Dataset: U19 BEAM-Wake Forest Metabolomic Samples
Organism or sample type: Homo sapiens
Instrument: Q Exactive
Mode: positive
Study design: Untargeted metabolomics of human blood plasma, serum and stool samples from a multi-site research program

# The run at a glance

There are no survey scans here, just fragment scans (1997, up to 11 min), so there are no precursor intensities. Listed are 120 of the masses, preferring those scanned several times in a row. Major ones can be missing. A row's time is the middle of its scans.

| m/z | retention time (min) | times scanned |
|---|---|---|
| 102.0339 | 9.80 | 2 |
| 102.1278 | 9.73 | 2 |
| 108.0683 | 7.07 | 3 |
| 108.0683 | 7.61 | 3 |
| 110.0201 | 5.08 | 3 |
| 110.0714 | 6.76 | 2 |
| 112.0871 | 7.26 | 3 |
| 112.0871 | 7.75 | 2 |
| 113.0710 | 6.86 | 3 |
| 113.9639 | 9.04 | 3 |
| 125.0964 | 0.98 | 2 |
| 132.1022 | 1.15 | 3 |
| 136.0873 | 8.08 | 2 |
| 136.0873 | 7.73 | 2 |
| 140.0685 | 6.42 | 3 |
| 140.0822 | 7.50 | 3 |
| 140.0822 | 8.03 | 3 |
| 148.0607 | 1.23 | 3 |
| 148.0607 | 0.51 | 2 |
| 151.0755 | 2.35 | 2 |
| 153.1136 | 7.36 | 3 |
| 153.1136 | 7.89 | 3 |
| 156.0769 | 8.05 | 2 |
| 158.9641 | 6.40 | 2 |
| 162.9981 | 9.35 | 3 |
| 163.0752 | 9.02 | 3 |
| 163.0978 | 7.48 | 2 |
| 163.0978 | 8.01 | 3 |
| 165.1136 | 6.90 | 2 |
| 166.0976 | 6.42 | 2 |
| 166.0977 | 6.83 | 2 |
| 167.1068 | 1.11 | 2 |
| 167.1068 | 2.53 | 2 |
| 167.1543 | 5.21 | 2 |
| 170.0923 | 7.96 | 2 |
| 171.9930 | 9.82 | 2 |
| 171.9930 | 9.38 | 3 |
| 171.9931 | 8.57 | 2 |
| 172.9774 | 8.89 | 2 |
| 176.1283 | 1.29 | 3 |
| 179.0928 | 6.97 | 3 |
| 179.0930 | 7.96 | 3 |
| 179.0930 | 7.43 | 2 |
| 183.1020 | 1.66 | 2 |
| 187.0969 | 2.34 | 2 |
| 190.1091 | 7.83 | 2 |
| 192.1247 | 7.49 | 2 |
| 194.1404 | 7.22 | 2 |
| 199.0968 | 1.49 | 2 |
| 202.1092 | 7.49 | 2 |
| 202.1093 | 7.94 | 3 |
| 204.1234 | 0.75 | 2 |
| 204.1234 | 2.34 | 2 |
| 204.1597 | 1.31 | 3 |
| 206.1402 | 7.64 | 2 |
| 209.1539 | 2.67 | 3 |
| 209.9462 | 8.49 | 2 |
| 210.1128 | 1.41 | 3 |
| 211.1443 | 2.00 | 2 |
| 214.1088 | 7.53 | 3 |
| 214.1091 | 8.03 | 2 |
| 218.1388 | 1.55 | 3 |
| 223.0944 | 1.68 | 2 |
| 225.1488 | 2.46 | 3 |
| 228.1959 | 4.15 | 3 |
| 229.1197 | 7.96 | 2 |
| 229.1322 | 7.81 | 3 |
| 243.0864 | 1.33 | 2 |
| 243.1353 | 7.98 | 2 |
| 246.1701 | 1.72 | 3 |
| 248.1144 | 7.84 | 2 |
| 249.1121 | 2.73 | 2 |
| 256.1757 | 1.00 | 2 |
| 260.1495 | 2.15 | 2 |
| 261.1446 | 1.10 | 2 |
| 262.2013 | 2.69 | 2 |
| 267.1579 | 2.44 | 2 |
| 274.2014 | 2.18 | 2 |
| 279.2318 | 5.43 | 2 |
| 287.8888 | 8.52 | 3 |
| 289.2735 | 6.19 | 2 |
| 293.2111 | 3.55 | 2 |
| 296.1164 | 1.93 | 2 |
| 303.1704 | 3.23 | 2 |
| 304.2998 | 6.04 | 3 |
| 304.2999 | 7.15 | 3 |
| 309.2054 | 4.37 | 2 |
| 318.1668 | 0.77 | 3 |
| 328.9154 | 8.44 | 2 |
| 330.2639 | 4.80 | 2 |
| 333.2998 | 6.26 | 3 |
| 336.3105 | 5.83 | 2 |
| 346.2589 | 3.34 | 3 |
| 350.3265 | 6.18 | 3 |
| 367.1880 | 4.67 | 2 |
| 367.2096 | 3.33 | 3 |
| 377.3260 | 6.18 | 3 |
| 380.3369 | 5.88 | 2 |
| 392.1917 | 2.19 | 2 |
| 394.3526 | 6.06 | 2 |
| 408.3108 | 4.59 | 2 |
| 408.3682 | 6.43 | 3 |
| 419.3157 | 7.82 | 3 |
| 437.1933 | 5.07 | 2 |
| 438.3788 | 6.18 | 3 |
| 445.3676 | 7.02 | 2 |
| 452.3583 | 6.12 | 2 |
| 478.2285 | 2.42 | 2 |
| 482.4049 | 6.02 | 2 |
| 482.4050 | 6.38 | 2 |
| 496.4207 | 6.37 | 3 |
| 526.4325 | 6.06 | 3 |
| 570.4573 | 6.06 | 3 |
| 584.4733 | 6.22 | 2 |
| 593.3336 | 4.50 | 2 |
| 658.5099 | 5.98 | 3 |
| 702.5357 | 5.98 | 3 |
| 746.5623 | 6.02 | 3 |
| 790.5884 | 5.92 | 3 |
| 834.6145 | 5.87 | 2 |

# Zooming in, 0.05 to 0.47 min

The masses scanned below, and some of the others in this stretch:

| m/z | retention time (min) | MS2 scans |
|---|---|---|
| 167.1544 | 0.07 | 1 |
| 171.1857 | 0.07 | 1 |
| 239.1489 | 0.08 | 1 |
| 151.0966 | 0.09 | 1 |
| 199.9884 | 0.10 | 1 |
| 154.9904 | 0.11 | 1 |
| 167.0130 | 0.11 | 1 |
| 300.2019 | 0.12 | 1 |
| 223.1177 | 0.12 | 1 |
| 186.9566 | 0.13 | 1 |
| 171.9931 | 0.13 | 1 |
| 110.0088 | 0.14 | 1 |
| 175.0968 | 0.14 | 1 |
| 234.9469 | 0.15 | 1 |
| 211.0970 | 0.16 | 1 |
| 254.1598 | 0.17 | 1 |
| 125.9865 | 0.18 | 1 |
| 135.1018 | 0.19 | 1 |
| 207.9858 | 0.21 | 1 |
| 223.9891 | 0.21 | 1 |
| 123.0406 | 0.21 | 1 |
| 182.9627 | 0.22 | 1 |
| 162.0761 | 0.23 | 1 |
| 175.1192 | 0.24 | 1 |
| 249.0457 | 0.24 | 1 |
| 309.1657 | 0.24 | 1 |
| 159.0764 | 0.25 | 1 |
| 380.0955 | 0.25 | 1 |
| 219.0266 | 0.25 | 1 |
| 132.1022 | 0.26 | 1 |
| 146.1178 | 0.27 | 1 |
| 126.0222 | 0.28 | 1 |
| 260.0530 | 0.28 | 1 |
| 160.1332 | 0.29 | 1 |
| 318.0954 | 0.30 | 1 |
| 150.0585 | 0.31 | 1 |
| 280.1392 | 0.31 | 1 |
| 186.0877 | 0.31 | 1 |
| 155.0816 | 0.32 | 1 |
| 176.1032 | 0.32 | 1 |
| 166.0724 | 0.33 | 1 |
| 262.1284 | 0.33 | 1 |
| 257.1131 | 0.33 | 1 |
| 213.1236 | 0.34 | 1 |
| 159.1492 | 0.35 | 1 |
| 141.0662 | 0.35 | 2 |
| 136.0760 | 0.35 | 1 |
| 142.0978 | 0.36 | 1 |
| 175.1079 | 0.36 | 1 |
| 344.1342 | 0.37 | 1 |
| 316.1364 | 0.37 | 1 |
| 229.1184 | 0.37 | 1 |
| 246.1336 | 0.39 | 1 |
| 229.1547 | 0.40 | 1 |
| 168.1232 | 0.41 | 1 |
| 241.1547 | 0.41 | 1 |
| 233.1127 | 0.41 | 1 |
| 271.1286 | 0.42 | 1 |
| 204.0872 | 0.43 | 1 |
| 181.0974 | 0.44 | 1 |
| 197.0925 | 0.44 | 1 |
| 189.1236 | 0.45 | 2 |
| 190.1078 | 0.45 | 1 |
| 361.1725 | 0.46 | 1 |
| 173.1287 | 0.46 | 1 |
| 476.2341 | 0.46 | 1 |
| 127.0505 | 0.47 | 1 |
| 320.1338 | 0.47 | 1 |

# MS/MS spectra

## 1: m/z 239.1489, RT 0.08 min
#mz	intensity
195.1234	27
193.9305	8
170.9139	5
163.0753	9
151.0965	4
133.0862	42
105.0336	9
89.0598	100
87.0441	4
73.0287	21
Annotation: Tentatively pentaethylene glycol, OCCOCCOCCOCCOCCO (C10H22O6, [M+H]+). Estimated probability 0.60. Likely class: Organooxygen compounds.
Peak formulas, by exact mass: 73.0287: C3H5O2+ | 87.0441: C4H7O2+ | 89.0598: C4H9O2+ | 105.0336: C7H5O+ | 133.0862: C6H13O3+ | 151.0965: C6H15O4+ loss of C4H8O2 | 195.1234: C8H19O5+ loss of C2H4O
Structure candidates for C10H22O6 [M+H]+, most likely first: pentaethylene glycol, OCCOCCOCCOCCOCCO 0.60 | other 0.40

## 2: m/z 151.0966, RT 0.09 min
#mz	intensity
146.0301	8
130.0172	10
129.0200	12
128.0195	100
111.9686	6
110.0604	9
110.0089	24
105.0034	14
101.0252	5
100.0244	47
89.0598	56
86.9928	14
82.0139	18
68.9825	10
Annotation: Ion C6H15O4+, likely [M+H]+ of C6H14O4; structure open. Some main peaks are unassigned, so the spectrum may be mixed.

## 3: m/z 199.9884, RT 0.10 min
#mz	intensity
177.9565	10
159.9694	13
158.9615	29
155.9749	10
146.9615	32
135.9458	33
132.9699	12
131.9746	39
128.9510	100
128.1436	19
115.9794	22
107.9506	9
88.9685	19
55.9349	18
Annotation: Reads as inorganic or metal-containing ion. Estimated probability 0.80.

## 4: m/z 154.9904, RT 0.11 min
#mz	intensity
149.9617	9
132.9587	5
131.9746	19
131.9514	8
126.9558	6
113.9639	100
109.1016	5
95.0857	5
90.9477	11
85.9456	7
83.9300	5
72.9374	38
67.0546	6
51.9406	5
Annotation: Reads as inorganic or metal-containing ion. Estimated probability 0.80.

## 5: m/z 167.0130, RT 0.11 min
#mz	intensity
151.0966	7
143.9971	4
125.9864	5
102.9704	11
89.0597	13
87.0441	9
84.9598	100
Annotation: Reads as inorganic or metal-containing ion. Estimated probability 0.80.

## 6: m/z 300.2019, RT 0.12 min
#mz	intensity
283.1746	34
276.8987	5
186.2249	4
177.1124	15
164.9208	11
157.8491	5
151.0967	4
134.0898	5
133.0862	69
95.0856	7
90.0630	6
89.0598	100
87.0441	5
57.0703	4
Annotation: Tentatively Hexaethylene glycol, OCCOCCOCCOCCOCCOCCO (C12H26O7, [M+NH4]+). Estimated probability 0.69. Likely class: Organooxygen compounds.
Peak formulas, by exact mass: 57.0703: C4H9+ | 87.0441: C4H7O2+ | 89.0598: C4H9O2+ | 95.0856: C7H11+ | 133.0862: C6H13O3+ | 151.0967: C6H15O4+ | 283.1746: C12H27O7+ loss of NH3
Structure candidates for C12H26O7 [M+NH4]+, most likely first: Hexaethylene glycol, OCCOCCOCCOCCOCCOCCO 0.69 | other 0.31

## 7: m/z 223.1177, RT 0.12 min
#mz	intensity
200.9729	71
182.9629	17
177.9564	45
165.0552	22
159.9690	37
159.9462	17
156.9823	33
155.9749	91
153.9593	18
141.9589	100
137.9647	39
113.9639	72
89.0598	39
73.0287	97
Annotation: Ion formula C9H19O6+; adduct and structure open. A better scan would help confirm this. Some main peaks are unassigned, so the spectrum may be mixed.

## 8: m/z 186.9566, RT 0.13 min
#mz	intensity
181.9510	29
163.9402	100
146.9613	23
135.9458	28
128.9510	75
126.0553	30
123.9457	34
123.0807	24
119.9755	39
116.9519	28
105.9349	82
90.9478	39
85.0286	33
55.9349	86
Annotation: Reads as inorganic or metal-containing ion. Estimated probability 0.80.

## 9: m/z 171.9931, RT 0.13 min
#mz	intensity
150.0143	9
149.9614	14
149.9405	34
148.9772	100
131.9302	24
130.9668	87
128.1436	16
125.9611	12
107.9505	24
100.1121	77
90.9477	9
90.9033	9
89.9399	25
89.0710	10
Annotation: Reads as inorganic or metal-containing ion. Estimated probability 0.80.

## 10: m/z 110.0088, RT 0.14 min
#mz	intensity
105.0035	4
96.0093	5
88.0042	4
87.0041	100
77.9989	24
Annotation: Reads as magnesium adduct ion (MgC3H4NO2+). Estimated probability 0.76.

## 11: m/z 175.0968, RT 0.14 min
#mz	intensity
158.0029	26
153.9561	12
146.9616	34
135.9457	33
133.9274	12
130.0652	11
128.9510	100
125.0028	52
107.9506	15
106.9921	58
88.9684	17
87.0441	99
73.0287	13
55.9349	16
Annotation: Best ion formula, uncertain: C8H15O4+. The call may need more than this one scan. Some main peaks are unassigned, so the spectrum may be mixed.

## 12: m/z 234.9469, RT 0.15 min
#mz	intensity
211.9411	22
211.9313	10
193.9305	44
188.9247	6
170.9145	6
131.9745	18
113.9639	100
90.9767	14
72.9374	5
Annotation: Reads as inorganic or metal-containing ion. Estimated probability 0.80.

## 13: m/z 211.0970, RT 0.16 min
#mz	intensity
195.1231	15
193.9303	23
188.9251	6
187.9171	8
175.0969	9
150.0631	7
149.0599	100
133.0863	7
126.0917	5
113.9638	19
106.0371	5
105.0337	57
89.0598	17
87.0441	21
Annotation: Tentatively 2-(2-Hydroxyethoxy)ethyl benzoate, O=C(OCCOCCO)c1ccccc1 or a related isomer (C11H14O4, [M+H]+). Estimated probability 0.52. Likely class: Benzene and substituted derivatives.
Peak formulas, by exact mass: 87.0441: C4H7O2+ | 89.0598: C4H9O2+ | 105.0337: C7H5O+ | 149.0599: C9H9O2+ loss of C2H6O2
Structure candidates for C11H14O4 [M+H]+, most likely first: 2-(2-Hydroxyethoxy)ethyl benzoate, O=C(OCCOCCO)c1ccccc1 0.43 | other 0.57

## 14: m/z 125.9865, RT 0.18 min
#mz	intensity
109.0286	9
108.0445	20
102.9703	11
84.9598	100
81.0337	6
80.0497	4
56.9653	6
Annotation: Reads as calcium adduct ion (CaC3H4NO2+). Estimated probability 0.65.

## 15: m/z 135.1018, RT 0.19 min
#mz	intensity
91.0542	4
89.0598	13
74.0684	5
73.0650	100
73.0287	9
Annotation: Tentatively 2-(2-Ethoxyethoxy)ethanol, CCOCCOCCO or a related isomer (C6H14O3, [M+H]+). Estimated probability 0.53. Likely class: Organooxygen compounds.
Peak formulas, by exact mass: 73.0287: C3H5O2+ | 73.0650: C4H9O+ loss of C2H6O2 | 89.0598: C4H9O2+ loss of C2H6O
Structure candidates for C6H14O3 [M+H]+, most likely first: 2-(2-Ethoxyethoxy)ethanol, CCOCCOCCO 0.47 | other 0.53

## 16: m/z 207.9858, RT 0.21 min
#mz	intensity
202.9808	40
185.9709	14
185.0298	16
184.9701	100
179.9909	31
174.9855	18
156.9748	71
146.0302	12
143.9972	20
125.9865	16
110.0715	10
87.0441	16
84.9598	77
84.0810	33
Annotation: Reads as calcium adduct ion (CaC6H6N3OS+). Estimated probability 0.62.

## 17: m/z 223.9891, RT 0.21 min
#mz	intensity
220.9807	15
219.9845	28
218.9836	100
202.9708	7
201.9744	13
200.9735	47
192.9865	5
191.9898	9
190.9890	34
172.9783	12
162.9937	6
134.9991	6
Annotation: Reads as metal adduct ion. Estimated probability 0.58.

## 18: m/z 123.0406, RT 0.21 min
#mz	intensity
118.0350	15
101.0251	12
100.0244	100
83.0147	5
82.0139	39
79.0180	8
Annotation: Reads as magnesium adduct ion (MgC4H7N2O+). Estimated probability 0.60.

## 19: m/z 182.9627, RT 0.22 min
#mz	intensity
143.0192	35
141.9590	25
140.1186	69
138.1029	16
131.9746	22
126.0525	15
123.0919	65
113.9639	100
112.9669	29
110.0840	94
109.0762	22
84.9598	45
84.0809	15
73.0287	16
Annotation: No annotation.

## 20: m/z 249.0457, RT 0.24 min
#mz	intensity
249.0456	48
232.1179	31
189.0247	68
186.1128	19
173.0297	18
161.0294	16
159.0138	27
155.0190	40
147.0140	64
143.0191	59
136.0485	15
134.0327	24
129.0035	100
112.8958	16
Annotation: Neutral losses: C2H4O2 to 189.0247.

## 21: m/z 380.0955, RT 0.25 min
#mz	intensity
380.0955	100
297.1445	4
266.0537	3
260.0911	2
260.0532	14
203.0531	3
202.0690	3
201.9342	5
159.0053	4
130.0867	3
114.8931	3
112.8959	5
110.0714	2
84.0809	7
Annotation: Best ion formula, uncertain: C12H23KNO10+. Another ion of the same compound would help confirm this.

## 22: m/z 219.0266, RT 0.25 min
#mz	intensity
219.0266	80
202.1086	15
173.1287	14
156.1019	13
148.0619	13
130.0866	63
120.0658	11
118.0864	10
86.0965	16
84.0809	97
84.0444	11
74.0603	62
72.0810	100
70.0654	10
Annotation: Small ions: 84.0444 C4H6NO+, 74.0603 C3H8NO+, 70.0654 C4H8N+.

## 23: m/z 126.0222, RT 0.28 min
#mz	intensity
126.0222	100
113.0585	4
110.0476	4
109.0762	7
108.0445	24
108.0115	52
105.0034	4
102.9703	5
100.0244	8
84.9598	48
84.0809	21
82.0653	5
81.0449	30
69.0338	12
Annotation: Tentatively Taurine, NCCS(=O)(=O)O (C2H7NO3S, [M+H]+).

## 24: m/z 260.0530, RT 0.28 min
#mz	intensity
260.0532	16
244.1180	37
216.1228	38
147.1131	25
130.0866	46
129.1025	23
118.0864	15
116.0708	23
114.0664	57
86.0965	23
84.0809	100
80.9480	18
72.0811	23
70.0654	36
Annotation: Best ion formula, uncertain: C6H15NO8P+. The call may need more than this one scan. Estimated probability 0.76.
Peak formulas, by exact mass: 70.0654: C4H8N+ | 72.0811: C4H10N+ | 84.0809: C5H10N+ | 86.0965: C5H12N+ | 116.0708: C5H10NO2+ | 118.0864: C5H12NO2+ | 130.0866: C6H12NO2+ | 260.0532: precursor
Structure candidates for C6H14NO8P [M+H]+, most likely first: glycero-3-phosphoserine, NC(COP(=O)(O)OCC(O)CO)C(=O)O 0.52 | NC(COP(=O)(O)OC(CO)CO)C(=O)O 0.03 | other 0.45

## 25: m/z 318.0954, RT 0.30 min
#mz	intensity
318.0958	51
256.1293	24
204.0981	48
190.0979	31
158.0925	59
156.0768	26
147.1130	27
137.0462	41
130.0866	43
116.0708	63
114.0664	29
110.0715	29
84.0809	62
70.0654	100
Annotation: Small ions: 158.0925 C6H12N3O2+, 156.0768 C6H10N3O2+, 147.1130 C6H15N2O2+, 137.0462 C5H5N4O+, 130.0866 C6H12NO2+, 116.0708 C5H10NO2+, 114.0664 C4H8N3O+, 110.0715 C5H8N3+, 84.0809 C5H10N+, 70.0654 C4H8N+.

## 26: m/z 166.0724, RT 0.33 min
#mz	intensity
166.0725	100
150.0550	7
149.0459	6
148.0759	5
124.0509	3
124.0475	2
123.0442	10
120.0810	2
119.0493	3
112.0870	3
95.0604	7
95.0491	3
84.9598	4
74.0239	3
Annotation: Ion C6H8N5O+, likely [M+H]+ of C6H7N5O; structure open.

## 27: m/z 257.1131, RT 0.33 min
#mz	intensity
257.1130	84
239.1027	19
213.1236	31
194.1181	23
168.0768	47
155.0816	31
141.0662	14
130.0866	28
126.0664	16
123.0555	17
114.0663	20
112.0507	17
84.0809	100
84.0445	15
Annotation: Best ion formula, uncertain: C11H17N2O5+. Estimated probability 0.59.
Peak formulas, by exact mass: 84.0445: C4H6NO+ | 84.0809: C5H10N+ | 123.0555: C6H7N2O+ | 130.0866: C6H12NO2+ | 141.0662: C6H9N2O2+ | 155.0816: C7H11N2O2+ | 213.1236: C10H17N2O3+ loss of CO2 | 239.1027: C11H15N2O4+ loss of H2O | 257.1130: precursor
Structure candidates for C11H16N2O5 [M+H]+, most likely first: O=C(O)C1CCCN1C(=O)C1CCCN1C(=O)O 0.37 | other 0.63

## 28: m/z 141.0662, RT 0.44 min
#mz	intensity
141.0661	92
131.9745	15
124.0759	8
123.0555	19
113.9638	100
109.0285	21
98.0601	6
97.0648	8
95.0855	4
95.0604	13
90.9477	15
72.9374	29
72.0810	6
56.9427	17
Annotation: Best ion formula, uncertain: C6H9N2O2+. Some main peaks are unassigned, so the spectrum may be mixed.

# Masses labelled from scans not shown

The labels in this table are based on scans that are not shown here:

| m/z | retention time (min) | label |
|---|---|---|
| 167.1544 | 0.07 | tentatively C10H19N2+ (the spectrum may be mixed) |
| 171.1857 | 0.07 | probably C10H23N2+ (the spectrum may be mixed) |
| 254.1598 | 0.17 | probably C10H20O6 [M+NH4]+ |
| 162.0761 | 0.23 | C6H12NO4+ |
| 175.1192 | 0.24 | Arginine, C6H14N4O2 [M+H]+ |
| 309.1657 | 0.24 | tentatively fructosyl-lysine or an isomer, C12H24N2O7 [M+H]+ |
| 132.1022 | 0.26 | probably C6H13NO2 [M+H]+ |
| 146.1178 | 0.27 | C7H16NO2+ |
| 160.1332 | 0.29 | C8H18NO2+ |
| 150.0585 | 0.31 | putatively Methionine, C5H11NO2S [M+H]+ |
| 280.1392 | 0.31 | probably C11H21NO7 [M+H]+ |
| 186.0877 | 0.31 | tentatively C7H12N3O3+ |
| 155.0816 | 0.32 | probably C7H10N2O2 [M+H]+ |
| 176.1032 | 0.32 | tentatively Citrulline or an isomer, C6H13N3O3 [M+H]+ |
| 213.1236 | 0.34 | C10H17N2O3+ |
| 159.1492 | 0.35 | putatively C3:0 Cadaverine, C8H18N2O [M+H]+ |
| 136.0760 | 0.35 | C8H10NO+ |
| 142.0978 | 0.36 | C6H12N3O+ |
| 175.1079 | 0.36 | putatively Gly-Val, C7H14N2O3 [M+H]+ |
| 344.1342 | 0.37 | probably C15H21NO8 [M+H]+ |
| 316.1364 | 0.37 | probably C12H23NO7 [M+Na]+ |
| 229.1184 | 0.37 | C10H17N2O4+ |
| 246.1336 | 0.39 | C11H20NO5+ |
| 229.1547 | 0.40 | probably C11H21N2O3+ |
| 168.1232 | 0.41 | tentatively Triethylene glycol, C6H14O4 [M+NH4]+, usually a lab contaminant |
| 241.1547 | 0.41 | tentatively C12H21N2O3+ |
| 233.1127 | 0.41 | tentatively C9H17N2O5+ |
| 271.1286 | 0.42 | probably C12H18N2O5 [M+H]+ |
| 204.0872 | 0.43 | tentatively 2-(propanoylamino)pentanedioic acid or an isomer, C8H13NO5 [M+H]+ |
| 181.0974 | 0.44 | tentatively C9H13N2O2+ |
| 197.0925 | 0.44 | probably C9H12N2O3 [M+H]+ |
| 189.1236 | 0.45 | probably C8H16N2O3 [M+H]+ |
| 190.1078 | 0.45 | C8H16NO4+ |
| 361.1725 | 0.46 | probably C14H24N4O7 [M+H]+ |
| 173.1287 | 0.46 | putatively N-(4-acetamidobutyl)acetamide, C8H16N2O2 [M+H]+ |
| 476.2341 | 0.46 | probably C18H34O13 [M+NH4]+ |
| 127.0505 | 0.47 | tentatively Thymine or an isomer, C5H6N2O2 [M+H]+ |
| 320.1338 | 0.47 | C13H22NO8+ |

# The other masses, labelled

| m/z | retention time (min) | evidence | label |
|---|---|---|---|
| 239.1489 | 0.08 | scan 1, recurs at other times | tentatively pentaethylene glycol, C10H22O6 [M+H]+, usually a lab contaminant (perhaps background, or a peak's tail) |
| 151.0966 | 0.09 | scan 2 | probably C6H14O4 [M+H]+ (the spectrum may be mixed) |
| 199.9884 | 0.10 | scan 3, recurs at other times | probably an inorganic or metal-containing ion (perhaps background, or a peak's tail) |
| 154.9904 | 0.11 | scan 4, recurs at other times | probably an inorganic or metal-containing ion (perhaps background, or a peak's tail) |
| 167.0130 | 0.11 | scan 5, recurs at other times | probably an inorganic or metal-containing ion (perhaps background, or a peak's tail) |
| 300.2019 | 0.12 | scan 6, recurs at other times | tentatively Hexaethylene glycol, C12H26O7 [M+NH4]+, usually a lab contaminant (perhaps background, or a peak's tail) |
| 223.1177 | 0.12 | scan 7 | probably C9H19O6+ (the spectrum may be mixed) |
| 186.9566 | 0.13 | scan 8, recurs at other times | probably an inorganic or metal-containing ion (perhaps background, or a peak's tail) |
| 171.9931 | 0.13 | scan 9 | probably an inorganic or metal-containing ion |
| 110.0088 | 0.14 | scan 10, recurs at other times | probably a magnesium adduct ion (perhaps background, or a peak's tail) |
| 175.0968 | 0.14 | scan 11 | tentatively C8H15O4+ (the spectrum may be mixed) |
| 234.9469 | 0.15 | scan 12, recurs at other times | probably an inorganic or metal-containing ion (perhaps background, or a peak's tail) |
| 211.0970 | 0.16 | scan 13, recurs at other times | tentatively 2-(2-Hydroxyethoxy)ethyl benzoate or an isomer, C11H14O4 [M+H]+, usually a lab contaminant (perhaps background, or a peak's tail) |
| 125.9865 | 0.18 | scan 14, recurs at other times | probably a calcium adduct ion (perhaps background, or a peak's tail) |
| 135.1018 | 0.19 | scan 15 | tentatively 2-(2-Ethoxyethoxy)ethanol or an isomer, C6H14O3 [M+H]+, usually a lab contaminant |
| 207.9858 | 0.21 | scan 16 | probably a calcium adduct ion |
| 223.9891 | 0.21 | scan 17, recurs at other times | probably a metal adduct ion (perhaps background, or a peak's tail) |
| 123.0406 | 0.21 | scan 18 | probably a magnesium adduct ion |
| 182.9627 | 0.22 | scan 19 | unknown |
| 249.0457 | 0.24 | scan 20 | unknown |
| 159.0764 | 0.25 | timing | probably [M+H-NH3]+ of the molecule that gives 176.1032 (tentatively Citrulline or an isomer) |
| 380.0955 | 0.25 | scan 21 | tentatively C12H23KNO10+ |
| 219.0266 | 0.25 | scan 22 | unknown |
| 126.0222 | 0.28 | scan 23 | tentatively Taurine, C2H7NO3S [M+H]+ |
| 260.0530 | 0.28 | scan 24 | tentatively C6H15NO8P+ |
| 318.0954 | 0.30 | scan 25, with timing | probably [M+K]+ of the molecule that gives 280.1392 (C11H21NO7) |
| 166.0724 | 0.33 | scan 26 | probably C6H7N5O [M+H]+ |
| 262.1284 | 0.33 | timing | probably [M+H-H2O]+ of the molecule that gives 280.1392 (C11H21NO7) |
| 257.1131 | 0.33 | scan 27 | tentatively C11H17N2O5+ |
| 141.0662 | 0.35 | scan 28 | tentatively C6H9N2O2+ (the spectrum may be mixed) |

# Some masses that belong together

- At 0.31 min, 3 masses probably come from one molecule, C11H21NO7: 280.1392 [M+H]+, 318.0954 [M+K]+ and 262.1284 [M+H-H2O]+.
- At 0.32 min, 2 masses probably come from one molecule, tentatively Citrulline or an isomer (C6H13N3O3): 176.1032 [M+H]+ and 159.0764 [M+H-NH3]+.